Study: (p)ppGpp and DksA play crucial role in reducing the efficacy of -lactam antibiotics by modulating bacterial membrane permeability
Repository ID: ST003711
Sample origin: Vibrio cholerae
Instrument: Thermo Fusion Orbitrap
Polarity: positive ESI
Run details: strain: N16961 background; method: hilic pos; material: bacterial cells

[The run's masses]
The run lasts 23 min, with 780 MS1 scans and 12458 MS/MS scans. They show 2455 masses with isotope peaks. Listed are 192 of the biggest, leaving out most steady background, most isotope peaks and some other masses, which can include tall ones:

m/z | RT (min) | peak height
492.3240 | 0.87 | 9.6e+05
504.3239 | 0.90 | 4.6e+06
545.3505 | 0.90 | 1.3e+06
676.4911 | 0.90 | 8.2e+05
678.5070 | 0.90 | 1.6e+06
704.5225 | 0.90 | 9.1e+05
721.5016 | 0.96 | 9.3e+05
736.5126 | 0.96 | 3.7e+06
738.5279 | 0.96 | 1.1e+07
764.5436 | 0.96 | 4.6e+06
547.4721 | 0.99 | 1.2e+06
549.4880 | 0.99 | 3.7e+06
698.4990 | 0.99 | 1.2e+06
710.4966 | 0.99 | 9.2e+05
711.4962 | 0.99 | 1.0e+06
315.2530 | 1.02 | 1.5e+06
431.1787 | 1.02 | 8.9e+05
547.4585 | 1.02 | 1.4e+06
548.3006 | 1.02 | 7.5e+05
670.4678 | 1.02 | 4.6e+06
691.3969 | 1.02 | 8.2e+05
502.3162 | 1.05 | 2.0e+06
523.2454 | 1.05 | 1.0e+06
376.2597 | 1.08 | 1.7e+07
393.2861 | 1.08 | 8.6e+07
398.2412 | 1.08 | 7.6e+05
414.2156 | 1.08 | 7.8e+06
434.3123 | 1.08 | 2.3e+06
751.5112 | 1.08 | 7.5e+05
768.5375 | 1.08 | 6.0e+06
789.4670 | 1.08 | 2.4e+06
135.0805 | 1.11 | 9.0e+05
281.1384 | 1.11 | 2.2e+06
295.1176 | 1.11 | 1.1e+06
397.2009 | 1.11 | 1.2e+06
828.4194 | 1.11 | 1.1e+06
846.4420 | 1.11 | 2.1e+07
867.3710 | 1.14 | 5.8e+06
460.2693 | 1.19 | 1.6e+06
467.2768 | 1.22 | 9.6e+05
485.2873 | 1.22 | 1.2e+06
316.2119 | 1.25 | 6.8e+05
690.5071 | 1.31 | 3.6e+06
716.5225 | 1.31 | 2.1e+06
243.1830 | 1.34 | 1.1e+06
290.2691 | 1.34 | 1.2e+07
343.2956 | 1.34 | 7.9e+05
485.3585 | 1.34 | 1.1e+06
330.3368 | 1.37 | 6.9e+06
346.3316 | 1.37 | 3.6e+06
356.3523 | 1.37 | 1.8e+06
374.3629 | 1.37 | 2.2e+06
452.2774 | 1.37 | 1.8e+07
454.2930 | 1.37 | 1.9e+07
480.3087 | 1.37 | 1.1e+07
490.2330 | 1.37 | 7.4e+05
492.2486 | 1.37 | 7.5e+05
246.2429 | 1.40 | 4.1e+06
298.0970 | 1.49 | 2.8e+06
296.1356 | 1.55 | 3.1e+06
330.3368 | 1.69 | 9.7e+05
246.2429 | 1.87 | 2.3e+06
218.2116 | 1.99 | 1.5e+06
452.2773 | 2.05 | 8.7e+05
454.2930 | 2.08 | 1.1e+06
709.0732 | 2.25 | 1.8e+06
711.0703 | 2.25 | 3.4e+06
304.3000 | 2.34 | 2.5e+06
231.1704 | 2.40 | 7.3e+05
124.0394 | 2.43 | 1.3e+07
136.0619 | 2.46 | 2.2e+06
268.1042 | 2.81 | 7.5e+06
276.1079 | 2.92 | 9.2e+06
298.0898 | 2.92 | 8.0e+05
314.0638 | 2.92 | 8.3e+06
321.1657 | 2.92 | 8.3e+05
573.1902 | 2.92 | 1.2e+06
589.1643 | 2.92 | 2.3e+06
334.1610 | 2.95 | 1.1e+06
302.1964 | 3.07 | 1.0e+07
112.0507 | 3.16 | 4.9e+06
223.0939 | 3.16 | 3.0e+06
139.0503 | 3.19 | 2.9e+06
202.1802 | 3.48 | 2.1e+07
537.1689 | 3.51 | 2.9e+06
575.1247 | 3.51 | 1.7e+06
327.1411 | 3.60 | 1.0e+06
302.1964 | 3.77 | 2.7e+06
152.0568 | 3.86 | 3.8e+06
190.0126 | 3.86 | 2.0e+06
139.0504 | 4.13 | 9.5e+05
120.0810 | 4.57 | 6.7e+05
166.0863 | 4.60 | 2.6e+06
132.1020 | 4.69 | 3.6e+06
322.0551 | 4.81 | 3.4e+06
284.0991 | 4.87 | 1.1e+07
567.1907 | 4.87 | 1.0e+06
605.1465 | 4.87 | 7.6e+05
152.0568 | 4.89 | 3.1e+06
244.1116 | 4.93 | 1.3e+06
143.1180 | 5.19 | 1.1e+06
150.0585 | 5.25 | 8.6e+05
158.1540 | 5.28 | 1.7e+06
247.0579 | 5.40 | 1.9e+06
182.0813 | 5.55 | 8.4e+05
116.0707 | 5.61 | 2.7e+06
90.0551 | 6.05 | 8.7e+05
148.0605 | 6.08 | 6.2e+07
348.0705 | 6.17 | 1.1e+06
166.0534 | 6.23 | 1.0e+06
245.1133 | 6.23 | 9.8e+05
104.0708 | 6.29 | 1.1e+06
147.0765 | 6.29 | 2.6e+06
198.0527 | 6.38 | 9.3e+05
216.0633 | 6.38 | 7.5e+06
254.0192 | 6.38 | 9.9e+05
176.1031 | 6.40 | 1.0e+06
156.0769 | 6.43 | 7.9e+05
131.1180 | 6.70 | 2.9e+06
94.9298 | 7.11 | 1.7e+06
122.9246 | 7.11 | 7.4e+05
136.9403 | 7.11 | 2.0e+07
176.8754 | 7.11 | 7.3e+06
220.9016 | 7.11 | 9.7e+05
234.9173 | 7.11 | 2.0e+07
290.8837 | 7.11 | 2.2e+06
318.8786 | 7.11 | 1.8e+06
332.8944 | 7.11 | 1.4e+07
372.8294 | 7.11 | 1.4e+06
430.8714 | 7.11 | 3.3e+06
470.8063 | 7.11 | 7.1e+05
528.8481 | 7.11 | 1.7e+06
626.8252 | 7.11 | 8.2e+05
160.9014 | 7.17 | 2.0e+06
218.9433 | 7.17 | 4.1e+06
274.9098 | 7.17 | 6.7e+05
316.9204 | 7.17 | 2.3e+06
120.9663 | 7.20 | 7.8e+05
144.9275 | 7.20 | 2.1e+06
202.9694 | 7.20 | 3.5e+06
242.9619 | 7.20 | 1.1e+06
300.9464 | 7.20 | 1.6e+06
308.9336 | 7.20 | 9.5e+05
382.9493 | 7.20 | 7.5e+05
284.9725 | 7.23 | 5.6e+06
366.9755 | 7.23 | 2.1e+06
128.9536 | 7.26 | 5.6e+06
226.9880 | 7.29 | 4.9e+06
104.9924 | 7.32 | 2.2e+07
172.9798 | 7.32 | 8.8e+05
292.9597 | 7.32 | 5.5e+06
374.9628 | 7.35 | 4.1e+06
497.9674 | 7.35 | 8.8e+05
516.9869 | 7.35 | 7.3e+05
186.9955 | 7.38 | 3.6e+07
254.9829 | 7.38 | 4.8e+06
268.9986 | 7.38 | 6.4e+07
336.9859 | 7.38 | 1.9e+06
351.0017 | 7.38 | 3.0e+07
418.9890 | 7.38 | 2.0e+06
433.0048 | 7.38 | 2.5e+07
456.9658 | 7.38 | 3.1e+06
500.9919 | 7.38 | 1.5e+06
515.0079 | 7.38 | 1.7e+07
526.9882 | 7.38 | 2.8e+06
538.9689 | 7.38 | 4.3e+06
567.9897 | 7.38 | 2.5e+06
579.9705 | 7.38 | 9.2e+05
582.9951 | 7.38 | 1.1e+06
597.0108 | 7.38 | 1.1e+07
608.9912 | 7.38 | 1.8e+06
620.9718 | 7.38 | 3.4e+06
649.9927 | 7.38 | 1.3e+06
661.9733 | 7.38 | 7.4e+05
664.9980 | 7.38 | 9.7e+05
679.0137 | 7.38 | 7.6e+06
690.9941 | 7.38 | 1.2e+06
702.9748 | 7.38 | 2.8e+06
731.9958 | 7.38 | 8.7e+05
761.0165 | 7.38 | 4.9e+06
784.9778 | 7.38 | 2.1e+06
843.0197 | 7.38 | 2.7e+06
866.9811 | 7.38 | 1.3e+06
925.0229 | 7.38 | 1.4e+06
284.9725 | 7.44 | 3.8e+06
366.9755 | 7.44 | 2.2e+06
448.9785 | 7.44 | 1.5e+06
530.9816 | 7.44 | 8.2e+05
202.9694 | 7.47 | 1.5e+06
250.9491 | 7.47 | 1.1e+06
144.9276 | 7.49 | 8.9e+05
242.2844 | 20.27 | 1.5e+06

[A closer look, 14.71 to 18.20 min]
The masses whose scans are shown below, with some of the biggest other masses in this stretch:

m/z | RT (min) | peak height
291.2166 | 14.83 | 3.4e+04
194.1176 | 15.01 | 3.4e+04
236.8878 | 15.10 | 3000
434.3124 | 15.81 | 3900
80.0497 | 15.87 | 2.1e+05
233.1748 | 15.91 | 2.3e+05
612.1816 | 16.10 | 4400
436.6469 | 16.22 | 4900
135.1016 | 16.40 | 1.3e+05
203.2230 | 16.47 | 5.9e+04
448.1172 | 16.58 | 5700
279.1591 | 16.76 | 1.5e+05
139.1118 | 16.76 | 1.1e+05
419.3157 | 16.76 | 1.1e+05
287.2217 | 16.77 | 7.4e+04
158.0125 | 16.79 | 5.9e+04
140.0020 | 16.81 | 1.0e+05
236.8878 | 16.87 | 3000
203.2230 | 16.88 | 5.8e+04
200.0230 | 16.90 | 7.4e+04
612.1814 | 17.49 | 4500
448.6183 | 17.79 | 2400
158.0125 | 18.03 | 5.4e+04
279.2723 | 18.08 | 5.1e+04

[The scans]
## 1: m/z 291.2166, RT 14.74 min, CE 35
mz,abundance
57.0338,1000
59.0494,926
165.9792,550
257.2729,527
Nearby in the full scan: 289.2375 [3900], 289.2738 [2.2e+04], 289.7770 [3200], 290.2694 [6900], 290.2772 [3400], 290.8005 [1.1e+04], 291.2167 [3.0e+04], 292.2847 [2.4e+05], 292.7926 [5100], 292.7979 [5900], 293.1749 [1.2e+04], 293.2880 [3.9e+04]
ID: The ion is C15H31O5+.
Chance of each structure:
  2-[2-[2-(2-prop-2-enoxypropoxy)propoxy]propoxy]propan-1-ol, C=CCOC(C)COC(C)COC(C)COC(C)CO as [M+H]+ 7%
  PPG (5), CC(O)COC(C)COC(C)COC(C)COC(C)CO as [M+H-H2O]+ 3%
  other 90%
Peak assignments:
  57.0338 = C3H5O+
  59.0494 = C3H7O+

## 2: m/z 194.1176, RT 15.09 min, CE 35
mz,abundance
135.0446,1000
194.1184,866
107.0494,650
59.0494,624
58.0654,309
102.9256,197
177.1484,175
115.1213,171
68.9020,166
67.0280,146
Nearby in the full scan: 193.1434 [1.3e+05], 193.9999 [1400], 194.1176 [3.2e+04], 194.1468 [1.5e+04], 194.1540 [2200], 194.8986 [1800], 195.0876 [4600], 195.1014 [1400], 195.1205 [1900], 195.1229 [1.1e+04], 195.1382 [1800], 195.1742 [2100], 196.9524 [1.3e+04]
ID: Precursor loses C3H9N to 135.0446. No formula scored well. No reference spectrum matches.

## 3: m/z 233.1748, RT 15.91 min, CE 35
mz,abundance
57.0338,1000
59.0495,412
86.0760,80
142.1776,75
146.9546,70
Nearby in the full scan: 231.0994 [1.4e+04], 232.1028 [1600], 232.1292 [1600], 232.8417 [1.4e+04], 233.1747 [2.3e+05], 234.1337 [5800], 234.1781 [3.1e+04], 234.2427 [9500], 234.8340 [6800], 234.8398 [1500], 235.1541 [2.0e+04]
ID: The ion is C12H25O4+.
Chance of each structure:
  3-[3-(3-prop-2-enoxypropoxy)propoxy]propan-1-ol, C=CCOCCCOCCCOCCCO as [M+H]+ 6%
  Tetrapropylene glycol, CC(O)COC(C)COC(C)COC(C)CO as [M+H-H2O]+ 6%
  CC=COC(C)COCC(C)OCC(C)O as [M+H]+ (in silico) 3%
  other 85%
Peak assignments:
  57.0338 = C3H5O+
  59.0495 = C3H7O+

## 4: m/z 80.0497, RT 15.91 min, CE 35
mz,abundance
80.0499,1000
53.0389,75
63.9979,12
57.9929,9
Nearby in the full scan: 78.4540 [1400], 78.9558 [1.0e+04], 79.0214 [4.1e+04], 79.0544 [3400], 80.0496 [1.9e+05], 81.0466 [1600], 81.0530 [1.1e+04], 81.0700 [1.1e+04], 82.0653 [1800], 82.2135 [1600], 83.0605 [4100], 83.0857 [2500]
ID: The ion is C5H6N+. Possibly formed in the source.
Peak assignments:
  53.0389 = C4H5+ (loss of HCN)
  80.0499 = precursor

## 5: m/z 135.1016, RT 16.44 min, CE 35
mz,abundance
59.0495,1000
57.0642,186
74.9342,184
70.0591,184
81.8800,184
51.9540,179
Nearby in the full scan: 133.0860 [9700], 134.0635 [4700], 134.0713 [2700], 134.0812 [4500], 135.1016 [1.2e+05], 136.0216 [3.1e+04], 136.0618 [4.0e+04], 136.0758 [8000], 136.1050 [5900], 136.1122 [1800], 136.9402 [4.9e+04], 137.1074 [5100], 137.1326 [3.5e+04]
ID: Likely formula C6H14O3 ([M+H]+, ion C6H15O3+).
Chance of each structure for C6H14O3 [M+H]+:
  1,2,6-Hexanetriol, OCCCCC(O)CO 43%
  Diglyme, COCCOCCOC 7%
  poly(propylene glycol) macromolecule, CC(O)COC(C)CO 6%
  other 44%
Peak assignments:
  59.0495 = C3H7O+ (loss of C3H8O2)

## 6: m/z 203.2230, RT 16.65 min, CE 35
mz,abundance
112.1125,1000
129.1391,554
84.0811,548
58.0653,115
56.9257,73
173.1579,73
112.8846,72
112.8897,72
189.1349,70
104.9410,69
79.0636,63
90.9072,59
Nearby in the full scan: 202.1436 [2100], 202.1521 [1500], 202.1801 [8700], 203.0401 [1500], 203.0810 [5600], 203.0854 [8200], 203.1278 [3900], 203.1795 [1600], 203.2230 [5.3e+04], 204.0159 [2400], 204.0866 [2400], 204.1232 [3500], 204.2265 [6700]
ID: Likely formula C10H26N4 ([M+H]+, ion C10H27N4+). Class: Organonitrogen compounds. This scan alone may not settle the call.
Peak assignments:
  58.0653 = C3H8N+
  84.0811 = C5H10N+
  129.1391 = C7H17N2+ (loss of C3H10N2)

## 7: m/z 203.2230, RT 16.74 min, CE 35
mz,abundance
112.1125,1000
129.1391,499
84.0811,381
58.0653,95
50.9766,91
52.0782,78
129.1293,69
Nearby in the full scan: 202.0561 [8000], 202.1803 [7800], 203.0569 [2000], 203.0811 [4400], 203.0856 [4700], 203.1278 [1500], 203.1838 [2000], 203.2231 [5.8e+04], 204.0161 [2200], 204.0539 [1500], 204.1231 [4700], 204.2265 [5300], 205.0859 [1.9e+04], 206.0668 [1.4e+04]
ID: Best structure, with high confidence: Spermine, NCCCNCCCCNCCCN (C10H26N4, [M+H]+). Some main peaks are unassigned, so the spectrum may be mixed.

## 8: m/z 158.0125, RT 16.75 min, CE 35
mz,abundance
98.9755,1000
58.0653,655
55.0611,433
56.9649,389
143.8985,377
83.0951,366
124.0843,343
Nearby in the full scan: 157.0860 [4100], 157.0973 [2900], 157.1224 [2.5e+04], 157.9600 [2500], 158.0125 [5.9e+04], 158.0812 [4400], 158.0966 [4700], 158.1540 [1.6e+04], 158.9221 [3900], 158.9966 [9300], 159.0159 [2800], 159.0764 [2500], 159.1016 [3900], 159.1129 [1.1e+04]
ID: Likely inorganic or metal-containing ion. This scan alone may not settle the call.

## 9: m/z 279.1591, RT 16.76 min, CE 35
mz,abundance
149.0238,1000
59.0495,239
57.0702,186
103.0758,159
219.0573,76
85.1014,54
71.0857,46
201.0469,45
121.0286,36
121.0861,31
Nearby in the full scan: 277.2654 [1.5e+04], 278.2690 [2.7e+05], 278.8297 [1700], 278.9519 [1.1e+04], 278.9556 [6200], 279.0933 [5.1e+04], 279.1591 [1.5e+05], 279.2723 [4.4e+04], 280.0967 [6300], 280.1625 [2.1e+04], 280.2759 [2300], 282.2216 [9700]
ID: Likely formula C16H22O4 ([M+H]+, ion C16H23O4+). Class: Benzene and substituted derivatives.
Peak assignments:
  57.0702 = C4H9+
  59.0495 = C3H7O+
  71.0857 = C5H11+
  85.1014 = C6H13+
  103.0758 = C5H11O2+
  149.0238 = C8H5O3+

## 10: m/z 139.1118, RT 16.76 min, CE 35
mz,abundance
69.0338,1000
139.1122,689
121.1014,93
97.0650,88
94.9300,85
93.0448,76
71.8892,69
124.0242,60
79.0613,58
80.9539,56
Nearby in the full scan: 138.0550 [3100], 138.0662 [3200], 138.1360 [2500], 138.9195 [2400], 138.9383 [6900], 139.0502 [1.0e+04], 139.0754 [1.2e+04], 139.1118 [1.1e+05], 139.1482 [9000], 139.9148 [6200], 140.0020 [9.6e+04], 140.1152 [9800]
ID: [M+H]+ of C9H14O; best candidate, uncertain: Isophorone, CC1=CC(=O)CC(C)(C)C1.
Chance of each structure for C9H14O [M+H]+:
  Isophorone, CC1=CC(=O)CC(C)(C)C1 52%
  3,4,5-trimethylcyclohex-2-en-1-one, CC1=CC(=O)CC(C)C1C 7%
  4-ethyl-3,4-dimethylcyclopent-2-en-1-one, CCC1(C)CC(=O)C=C1C 5%
  5-ethyl-3-methylcyclohex-2-en-1-one, CCC1CC(=O)C=C(C)C1 3%
  other 33%
Peak assignments:
  69.0338 = C4H5O+ (loss of C5H10)
  97.0650 = C6H9O+ (loss of C3H6)
  121.1014 = C9H13+ (loss of H2O)
  139.1122 = precursor

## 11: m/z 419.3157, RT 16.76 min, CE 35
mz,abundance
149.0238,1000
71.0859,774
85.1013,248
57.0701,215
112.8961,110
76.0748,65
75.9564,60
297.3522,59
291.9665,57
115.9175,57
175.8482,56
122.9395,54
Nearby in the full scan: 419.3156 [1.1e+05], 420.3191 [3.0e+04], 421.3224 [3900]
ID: Candidate ion formulas, none certain: C26H43O4+, score 0.87. If right, neutral C26H42O4, [M+H]+. If C26H43O4+: fragment formulas: 149.0238 C8H5O3+, 85.1013 C6H13+, 71.0859 C5H11+, 57.0701 C4H9+. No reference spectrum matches.

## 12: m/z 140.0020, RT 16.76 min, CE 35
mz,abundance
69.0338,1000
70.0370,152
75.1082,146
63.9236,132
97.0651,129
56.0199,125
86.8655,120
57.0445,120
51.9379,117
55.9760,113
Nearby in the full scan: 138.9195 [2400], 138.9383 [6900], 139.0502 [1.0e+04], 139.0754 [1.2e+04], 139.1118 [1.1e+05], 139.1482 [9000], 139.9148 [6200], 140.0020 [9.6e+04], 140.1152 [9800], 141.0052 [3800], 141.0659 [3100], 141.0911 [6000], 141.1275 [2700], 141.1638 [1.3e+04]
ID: No formula scored well. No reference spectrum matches.

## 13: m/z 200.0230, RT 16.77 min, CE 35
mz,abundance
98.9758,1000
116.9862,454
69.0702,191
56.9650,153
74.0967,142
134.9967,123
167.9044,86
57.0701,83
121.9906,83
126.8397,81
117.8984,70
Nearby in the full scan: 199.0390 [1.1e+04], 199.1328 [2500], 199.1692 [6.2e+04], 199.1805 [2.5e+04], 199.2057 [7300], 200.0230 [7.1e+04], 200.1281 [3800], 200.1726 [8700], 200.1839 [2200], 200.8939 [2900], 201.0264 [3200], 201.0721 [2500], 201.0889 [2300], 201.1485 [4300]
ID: Likely inorganic or metal-containing ion.

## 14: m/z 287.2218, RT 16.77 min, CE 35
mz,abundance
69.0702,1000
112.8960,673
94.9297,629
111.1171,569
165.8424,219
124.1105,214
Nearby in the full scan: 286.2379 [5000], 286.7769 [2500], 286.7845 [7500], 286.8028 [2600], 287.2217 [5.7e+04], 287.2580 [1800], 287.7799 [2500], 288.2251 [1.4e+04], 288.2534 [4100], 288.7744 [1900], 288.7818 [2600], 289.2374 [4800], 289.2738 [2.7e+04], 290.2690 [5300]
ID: [M+H]+ of C16H30O4, probably 2,2,4-Trimethyl-1,3-pentadienol diisobutyrate, CC(C)C(=O)OCC(C)(C)C(OC(=O)C(C)C)C(C)C. Some main peaks are unassigned, so the spectrum may be mixed.

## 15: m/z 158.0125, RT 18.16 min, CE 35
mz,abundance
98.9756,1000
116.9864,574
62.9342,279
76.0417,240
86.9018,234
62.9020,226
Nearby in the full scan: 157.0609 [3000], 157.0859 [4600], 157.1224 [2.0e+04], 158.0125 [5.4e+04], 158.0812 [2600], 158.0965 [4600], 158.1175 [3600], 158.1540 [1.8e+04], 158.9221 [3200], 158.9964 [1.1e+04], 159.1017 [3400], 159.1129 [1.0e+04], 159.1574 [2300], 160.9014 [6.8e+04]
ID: Likely inorganic or metal-containing ion.

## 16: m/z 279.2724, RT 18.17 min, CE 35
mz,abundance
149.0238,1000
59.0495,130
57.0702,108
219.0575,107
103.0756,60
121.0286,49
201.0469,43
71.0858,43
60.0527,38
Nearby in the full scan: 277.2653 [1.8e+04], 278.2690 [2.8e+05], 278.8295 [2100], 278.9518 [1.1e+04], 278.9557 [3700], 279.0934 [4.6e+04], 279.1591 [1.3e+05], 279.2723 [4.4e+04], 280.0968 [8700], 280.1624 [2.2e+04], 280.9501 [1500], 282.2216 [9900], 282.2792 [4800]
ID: The ion is C15H36NO3+. What was isolated is the M+1 isotope of that ion. The spectrum may be mixed.

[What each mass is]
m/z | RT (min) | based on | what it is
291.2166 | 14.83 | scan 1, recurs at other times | C15H31O5+ (perhaps background, or a peak's tail)
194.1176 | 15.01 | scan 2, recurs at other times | no label (perhaps background, or a peak's tail)
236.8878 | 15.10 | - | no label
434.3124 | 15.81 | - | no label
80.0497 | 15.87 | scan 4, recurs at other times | C5H6N+ (perhaps background, or a peak's tail)
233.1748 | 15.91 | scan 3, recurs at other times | C12H25O4+ (perhaps background, or a peak's tail)
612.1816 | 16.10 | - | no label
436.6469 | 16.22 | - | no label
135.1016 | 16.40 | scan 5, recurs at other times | probably C6H14O3 [M+H]+ (perhaps background, or a peak's tail)
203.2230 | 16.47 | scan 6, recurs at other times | probably C10H26N4 [M+H]+ (perhaps background, or a peak's tail)
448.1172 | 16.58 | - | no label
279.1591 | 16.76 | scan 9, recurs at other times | probably C16H22O4 [M+H]+ (perhaps background, or a peak's tail)
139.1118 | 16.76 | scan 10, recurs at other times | tentatively Isophorone, C9H14O [M+H]+ (perhaps background, or a peak's tail)
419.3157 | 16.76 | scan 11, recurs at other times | no label (perhaps background, or a peak's tail)
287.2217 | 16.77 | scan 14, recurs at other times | likely 2,2,4-Trimethyl-1,3-pentadienol diisobutyrate, C16H30O4 [M+H]+ (the spectrum may be mixed), usually a lab contaminant (perhaps background, or a peak's tail)
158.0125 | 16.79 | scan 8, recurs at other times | probably an inorganic or metal-containing ion (perhaps background, or a peak's tail)
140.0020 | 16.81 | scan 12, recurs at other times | no label (perhaps background, or a peak's tail)
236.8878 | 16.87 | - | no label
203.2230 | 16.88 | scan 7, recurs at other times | likely Spermine, C10H26N4 [M+H]+ (the spectrum may be mixed) (perhaps background, or a peak's tail)
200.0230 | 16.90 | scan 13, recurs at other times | probably an inorganic or metal-containing ion (perhaps background, or a peak's tail)
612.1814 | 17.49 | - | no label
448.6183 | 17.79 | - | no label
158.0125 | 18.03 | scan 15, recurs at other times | probably an inorganic or metal-containing ion (perhaps background, or a peak's tail)
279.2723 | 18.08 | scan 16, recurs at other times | perhaps an isotope peak of C15H36NO3+ (perhaps background, or a peak's tail)